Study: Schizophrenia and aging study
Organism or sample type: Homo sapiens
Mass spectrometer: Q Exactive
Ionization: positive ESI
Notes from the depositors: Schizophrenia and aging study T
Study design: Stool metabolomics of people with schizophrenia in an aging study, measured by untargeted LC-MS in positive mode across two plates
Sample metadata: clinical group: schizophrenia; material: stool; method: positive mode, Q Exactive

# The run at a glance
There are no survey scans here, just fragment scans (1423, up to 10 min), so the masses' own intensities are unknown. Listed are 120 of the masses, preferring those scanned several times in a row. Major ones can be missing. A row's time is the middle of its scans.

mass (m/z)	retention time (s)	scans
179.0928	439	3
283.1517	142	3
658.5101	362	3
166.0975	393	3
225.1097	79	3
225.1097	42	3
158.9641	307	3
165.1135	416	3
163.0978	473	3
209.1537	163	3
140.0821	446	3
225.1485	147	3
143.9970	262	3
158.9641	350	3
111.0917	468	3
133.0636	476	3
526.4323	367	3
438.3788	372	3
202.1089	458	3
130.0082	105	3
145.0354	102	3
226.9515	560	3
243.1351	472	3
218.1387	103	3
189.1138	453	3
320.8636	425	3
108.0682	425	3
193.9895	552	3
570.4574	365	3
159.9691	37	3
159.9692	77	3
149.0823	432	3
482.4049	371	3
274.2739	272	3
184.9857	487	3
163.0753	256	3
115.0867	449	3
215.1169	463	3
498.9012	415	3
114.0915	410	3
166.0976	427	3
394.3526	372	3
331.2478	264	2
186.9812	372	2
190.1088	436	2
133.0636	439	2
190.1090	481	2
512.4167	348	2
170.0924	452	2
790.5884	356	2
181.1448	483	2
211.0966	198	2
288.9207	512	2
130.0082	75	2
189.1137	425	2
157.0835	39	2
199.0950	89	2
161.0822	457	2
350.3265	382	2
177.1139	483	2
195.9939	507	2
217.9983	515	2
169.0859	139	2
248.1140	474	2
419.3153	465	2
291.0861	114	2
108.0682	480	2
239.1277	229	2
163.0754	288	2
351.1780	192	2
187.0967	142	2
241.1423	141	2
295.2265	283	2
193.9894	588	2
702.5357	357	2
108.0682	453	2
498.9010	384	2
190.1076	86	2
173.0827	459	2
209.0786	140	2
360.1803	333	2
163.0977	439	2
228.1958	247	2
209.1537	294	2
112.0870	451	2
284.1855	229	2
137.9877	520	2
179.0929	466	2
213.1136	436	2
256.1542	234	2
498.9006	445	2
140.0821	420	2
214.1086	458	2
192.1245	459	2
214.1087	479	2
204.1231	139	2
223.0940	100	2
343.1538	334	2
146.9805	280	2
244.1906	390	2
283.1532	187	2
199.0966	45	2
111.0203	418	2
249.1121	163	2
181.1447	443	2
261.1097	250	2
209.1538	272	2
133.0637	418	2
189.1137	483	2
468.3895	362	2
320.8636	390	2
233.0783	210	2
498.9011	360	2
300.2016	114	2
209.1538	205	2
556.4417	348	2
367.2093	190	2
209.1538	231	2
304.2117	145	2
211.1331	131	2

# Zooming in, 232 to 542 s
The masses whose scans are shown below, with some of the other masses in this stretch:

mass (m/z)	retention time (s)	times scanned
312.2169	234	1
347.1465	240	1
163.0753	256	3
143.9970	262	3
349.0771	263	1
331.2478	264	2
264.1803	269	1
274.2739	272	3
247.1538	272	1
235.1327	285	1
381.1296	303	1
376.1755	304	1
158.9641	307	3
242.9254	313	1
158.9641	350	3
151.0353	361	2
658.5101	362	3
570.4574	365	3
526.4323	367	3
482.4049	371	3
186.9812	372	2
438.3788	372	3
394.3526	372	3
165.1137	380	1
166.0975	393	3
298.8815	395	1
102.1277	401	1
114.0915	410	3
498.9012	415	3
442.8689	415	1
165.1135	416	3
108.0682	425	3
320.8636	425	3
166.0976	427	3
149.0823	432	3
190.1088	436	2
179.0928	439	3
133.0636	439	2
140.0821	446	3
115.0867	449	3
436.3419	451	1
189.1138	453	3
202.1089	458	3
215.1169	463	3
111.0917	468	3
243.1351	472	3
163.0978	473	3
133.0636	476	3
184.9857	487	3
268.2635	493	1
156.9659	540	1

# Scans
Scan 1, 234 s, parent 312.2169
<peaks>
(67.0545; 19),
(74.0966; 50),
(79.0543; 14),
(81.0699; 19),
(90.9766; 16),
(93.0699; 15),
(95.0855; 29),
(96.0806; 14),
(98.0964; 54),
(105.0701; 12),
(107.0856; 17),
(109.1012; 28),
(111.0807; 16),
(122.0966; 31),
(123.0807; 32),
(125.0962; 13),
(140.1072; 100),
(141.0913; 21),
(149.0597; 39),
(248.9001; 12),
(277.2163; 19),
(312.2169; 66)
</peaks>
A weak lead: CAR 10:2, C17H29NO4, [M+H]+. This scan alone may not settle the call.
Fragment ions:
- m/z 312.2169 C17H30NO4+ precursor
- m/z 149.0597 C9H9O2+
- m/z 141.0913 C8H13O2+ loss of C9H17NO2
- m/z 140.1072 C8H14NO+ loss of C9H16O3
- m/z 125.0962 C8H13O+ loss of C9H17NO3
- m/z 123.0807 C8H11O+ loss of C9H19NO3
- m/z 122.0966 C8H12N+ loss of C9H18O4
- m/z 111.0807 C7H11O+
- m/z 109.1012 C8H13+
- m/z 107.0856 C8H11+
- m/z 105.0701 C8H9+
- m/z 98.0964 C6H12N+
- m/z 96.0806 C6H10N+
- m/z 95.0855 C7H11+
- m/z 93.0699 C7H9+
- m/z 81.0699 C6H9+
- m/z 79.0543 C6H7+
- m/z 74.0966 C4H12N+
- m/z 67.0545 C5H7+

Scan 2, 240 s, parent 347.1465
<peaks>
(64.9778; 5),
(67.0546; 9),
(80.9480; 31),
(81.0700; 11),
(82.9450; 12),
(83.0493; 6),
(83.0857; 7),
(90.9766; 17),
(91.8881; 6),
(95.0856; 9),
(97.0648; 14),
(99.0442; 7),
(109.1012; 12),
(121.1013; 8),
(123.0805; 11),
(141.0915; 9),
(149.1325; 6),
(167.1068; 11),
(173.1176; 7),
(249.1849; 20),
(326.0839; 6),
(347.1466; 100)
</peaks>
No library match. Formula: undetermined. Low-mass fragments fit 173.1176 C9H17O3+, 167.1068 C10H15O2+, 149.1325 C11H17+, 141.0915 C8H13O2+, 123.0805 C8H11O+, 121.1013 C9H13+, 109.1012 C8H13+, 99.0442 C5H7O2+, 97.0648 C6H9O+, 95.0856 C7H11+, 83.0857 C6H11+, 83.0493 C5H7O+, 81.0700 C6H9+, 67.0546 C5H7+.

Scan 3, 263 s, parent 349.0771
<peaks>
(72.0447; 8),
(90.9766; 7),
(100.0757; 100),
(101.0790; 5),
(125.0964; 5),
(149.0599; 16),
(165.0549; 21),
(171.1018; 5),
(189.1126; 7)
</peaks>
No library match. Tentative formulas, best first: C10H19N2NaO8P+, score 0.13. Low-mass fragments fit 125.0964 C8H13O+, 100.0757 C5H10NO+, 72.0447 C3H6NO+.

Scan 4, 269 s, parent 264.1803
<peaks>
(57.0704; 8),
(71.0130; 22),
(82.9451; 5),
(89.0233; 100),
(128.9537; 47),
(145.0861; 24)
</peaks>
Likely dibutyl (s)-malate, CCCCOC(=O)CC(O)C(=O)OCCCC (C12H22O5, [M+NH4]+).
Fragment ions:
- m/z 145.0861 C7H13O3+ loss of C5H13NO2
- m/z 89.0233 C3H5O3+ loss of C9H21NO2
- m/z 71.0130 C3H3O2+
- m/z 57.0704 C4H9+ (piece *CCCC)
Possible structures for C12H22O5 [M+NH4]+ (probability):
- dibutyl (s)-malate, CCCCOC(=O)CC(O)C(=O)OCCCC, p=0.71
- other, p=0.29

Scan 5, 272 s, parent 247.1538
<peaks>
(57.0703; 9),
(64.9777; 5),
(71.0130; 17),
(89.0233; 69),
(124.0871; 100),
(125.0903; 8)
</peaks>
Elutes with scan 4, and together they fit one molecule, C12H22O5, as [M+NH4]+ there and [M+H]+ here. That would make the ion C12H23O5+.

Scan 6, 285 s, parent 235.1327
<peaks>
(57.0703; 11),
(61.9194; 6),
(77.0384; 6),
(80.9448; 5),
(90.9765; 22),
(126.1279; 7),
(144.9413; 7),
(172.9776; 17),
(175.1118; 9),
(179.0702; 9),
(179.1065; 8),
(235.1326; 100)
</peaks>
Best ion formula, uncertain: C14H19O3+.

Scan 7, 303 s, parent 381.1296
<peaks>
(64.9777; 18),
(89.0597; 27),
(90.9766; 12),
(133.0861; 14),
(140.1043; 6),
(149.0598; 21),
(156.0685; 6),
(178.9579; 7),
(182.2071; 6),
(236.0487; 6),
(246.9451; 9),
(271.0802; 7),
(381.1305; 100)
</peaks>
Best ion formula, uncertain: C20H22NaO6+. This ion alone may not settle the call.

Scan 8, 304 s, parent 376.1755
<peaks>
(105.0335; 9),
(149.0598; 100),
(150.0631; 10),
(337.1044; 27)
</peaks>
Triethylene glycol dibenzoate, O=C(OCCOCCOCCOC(=O)c1ccccc1)c1ccccc1; C20H22O6, [M+NH4]+. No standard was run. Class: Benzene and substituted derivatives.
Fragment ions:
- m/z 149.0598 C9H9O2+ (piece *CCOC(=O)c1ccccc1)
- m/z 105.0335 C7H5O+ benzoyl
Possible structures for C20H22O6 [M+NH4]+ (probability):
- Triethylene glycol dibenzoate, O=C(OCCOCCOCCOC(=O)c1ccccc1)c1ccccc1, p=0.90
- other, p=0.10

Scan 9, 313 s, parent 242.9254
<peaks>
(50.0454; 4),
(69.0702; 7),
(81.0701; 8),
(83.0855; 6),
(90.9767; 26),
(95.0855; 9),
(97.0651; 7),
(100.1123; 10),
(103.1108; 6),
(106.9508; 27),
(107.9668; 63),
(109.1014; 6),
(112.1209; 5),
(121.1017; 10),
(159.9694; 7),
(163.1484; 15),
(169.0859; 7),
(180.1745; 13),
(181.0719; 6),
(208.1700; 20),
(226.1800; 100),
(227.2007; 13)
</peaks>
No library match. Formula: undetermined.

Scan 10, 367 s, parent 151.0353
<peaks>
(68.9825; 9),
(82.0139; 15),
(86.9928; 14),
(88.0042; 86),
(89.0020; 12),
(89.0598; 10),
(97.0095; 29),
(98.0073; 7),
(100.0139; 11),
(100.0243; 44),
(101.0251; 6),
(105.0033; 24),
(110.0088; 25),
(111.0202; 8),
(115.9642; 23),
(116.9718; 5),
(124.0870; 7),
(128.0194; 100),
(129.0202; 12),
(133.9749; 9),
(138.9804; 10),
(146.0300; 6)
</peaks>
Reads as magnesium adduct ion (MgC5H7N2O2+). This scan alone may not settle the call.

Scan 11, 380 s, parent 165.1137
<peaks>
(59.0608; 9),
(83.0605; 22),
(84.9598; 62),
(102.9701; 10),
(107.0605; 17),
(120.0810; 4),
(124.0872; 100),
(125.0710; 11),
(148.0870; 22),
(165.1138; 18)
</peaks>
Ion formula C8H13N4+; adduct and structure open. This scan alone may not settle the call.
Fragment ions:
- m/z 165.1138 C8H13N4+ precursor
- m/z 148.0870 C8H10N3+ loss of NH3
- m/z 124.0872 C6H10N3+ loss of C2H3N
- m/z 107.0605 C6H7N2+ loss of C2H6N2
- m/z 83.0605 C4H7N2+ loss of C4H6N2
- m/z 59.0608 C2H7N2+ loss of C6H6N2

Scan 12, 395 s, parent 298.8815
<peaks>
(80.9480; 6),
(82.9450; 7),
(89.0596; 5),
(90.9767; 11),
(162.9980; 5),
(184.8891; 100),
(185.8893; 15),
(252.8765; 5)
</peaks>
Likely inorganic or metal-containing ion.

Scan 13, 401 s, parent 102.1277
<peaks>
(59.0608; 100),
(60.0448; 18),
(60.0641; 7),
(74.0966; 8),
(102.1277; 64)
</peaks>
Ion formula C6H16N+; adduct and structure open. Some main peaks are unassigned, so the spectrum may be mixed.

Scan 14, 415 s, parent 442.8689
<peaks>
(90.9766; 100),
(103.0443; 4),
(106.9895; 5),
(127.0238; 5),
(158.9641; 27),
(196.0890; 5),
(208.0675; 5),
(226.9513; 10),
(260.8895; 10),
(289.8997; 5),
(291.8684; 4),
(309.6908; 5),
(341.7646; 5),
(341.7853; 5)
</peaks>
Likely inorganic or metal-containing ion.

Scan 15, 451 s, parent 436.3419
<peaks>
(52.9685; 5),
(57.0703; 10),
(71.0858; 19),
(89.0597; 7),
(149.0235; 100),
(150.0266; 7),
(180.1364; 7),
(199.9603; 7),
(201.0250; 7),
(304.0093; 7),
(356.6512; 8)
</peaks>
[M+NH4]+ of C26H42O4; probably Diisononyl phthalate, CC(C)CCCCCCOC(=O)c1ccccc1C(=O)OCCCCCCC(C)C or a near isomer. Class: Benzene and substituted derivatives.
Fragment ions:
- m/z 149.0235 C8H5O3+
- m/z 71.0858 C5H11+
- m/z 57.0703 C4H9+

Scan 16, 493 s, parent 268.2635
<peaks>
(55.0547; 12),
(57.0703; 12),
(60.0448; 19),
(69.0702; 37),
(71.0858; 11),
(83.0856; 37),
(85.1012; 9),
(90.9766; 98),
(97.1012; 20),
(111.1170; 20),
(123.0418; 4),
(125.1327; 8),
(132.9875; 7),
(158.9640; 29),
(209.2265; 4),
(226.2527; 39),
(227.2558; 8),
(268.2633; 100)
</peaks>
Best ion formula, uncertain: C17H34NO+.
Fragment ions:
- m/z 268.2633 C17H34NO+ precursor
- m/z 226.2527 C15H32N+ loss of C2H2O
- m/z 209.2265 C15H29+ loss of C2H5NO
- m/z 125.1327 C9H17+ loss of C8H17NO
- m/z 111.1170 C8H15+ loss of C9H19NO
- m/z 97.1012 C7H13+ loss of C10H21NO
- m/z 85.1012 C6H13+ loss of C11H21NO
- m/z 83.0856 C6H11+ loss of C11H23NO
- m/z 71.0858 C5H11+ loss of C12H23NO
- m/z 69.0702 C5H9+ loss of C12H25NO
- m/z 60.0448 C2H6NO+
- m/z 57.0703 C4H9+
- m/z 55.0547 C4H7+
Possible structures for C17H33NO [M+H]+ (probability):
- N-[(E)-pentadec-2-enyl]acetamide, CCCCCCCCCCCCC=CCNC(C)=O, p=0.23
- other, p=0.77

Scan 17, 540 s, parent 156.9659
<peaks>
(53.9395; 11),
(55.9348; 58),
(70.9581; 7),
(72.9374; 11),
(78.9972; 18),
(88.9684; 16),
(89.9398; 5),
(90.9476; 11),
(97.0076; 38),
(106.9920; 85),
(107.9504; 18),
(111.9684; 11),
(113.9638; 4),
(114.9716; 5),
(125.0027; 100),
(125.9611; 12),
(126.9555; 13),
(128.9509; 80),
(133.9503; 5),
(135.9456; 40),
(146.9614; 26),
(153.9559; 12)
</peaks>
Likely inorganic or metal-containing ion.

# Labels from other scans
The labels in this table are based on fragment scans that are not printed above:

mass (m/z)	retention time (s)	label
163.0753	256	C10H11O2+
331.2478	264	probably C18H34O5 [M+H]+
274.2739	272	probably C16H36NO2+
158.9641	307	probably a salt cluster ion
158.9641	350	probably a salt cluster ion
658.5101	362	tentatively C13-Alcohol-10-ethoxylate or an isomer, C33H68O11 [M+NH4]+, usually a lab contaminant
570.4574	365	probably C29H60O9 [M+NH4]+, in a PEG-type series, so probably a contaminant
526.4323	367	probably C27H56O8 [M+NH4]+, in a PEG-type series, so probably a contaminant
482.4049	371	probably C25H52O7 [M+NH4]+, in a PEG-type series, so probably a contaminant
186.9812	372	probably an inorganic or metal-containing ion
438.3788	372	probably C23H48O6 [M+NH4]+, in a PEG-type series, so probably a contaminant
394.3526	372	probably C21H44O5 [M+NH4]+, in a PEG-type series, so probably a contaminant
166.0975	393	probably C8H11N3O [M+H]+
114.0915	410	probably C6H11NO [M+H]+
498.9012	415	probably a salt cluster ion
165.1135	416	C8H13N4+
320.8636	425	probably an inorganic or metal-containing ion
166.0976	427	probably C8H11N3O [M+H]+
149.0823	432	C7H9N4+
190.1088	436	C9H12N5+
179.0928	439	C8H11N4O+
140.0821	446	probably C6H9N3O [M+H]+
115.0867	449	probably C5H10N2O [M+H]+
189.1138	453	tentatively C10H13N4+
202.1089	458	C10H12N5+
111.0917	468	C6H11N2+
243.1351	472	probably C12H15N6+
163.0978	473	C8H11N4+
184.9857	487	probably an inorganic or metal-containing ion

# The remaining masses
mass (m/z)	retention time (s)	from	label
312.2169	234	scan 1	tentatively CAR 10:2, C17H29NO4 [M+H]+
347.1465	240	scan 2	no label
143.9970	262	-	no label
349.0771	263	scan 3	no label
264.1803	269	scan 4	likely dibutyl (s)-malate, C12H22O5 [M+NH4]+, usually a lab contaminant
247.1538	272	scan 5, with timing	probably [M+H]+ of the molecule that gives 264.1803 (likely dibutyl (s)-malate), usually a lab contaminant
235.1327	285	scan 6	tentatively C14H19O3+
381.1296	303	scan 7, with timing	probably [M+Na]+ of the molecule that gives 376.1755 (Triethylene glycol dibenzoate), usually a lab contaminant
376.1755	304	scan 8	Triethylene glycol dibenzoate, C20H22O6 [M+NH4]+, usually a lab contaminant
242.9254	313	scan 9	no label
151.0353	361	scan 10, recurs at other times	probably a magnesium adduct ion (perhaps background, or a peak's tail)
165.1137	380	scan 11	probably C8H13N4+
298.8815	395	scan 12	probably an inorganic or metal-containing ion
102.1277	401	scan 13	probably C6H16N+ (the spectrum may be mixed)
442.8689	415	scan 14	probably an inorganic or metal-containing ion
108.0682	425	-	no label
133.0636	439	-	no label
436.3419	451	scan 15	likely Diisononyl phthalate or an isomer, C26H42O4 [M+NH4]+, usually a lab contaminant
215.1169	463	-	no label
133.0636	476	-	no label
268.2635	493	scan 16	tentatively C17H34NO+
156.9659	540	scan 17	probably an inorganic or metal-containing ion

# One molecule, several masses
- At 269 s, 2 masses probably come from one molecule, likely dibutyl (s)-malate (C12H22O5), usually a lab contaminant: 264.1803 [M+NH4]+ and 247.1538 [M+H]+.
- At 304 s, 2 masses probably come from one molecule, Triethylene glycol dibenzoate (C20H22O6), usually a lab contaminant: 376.1755 [M+NH4]+ and 381.1296 [M+Na]+.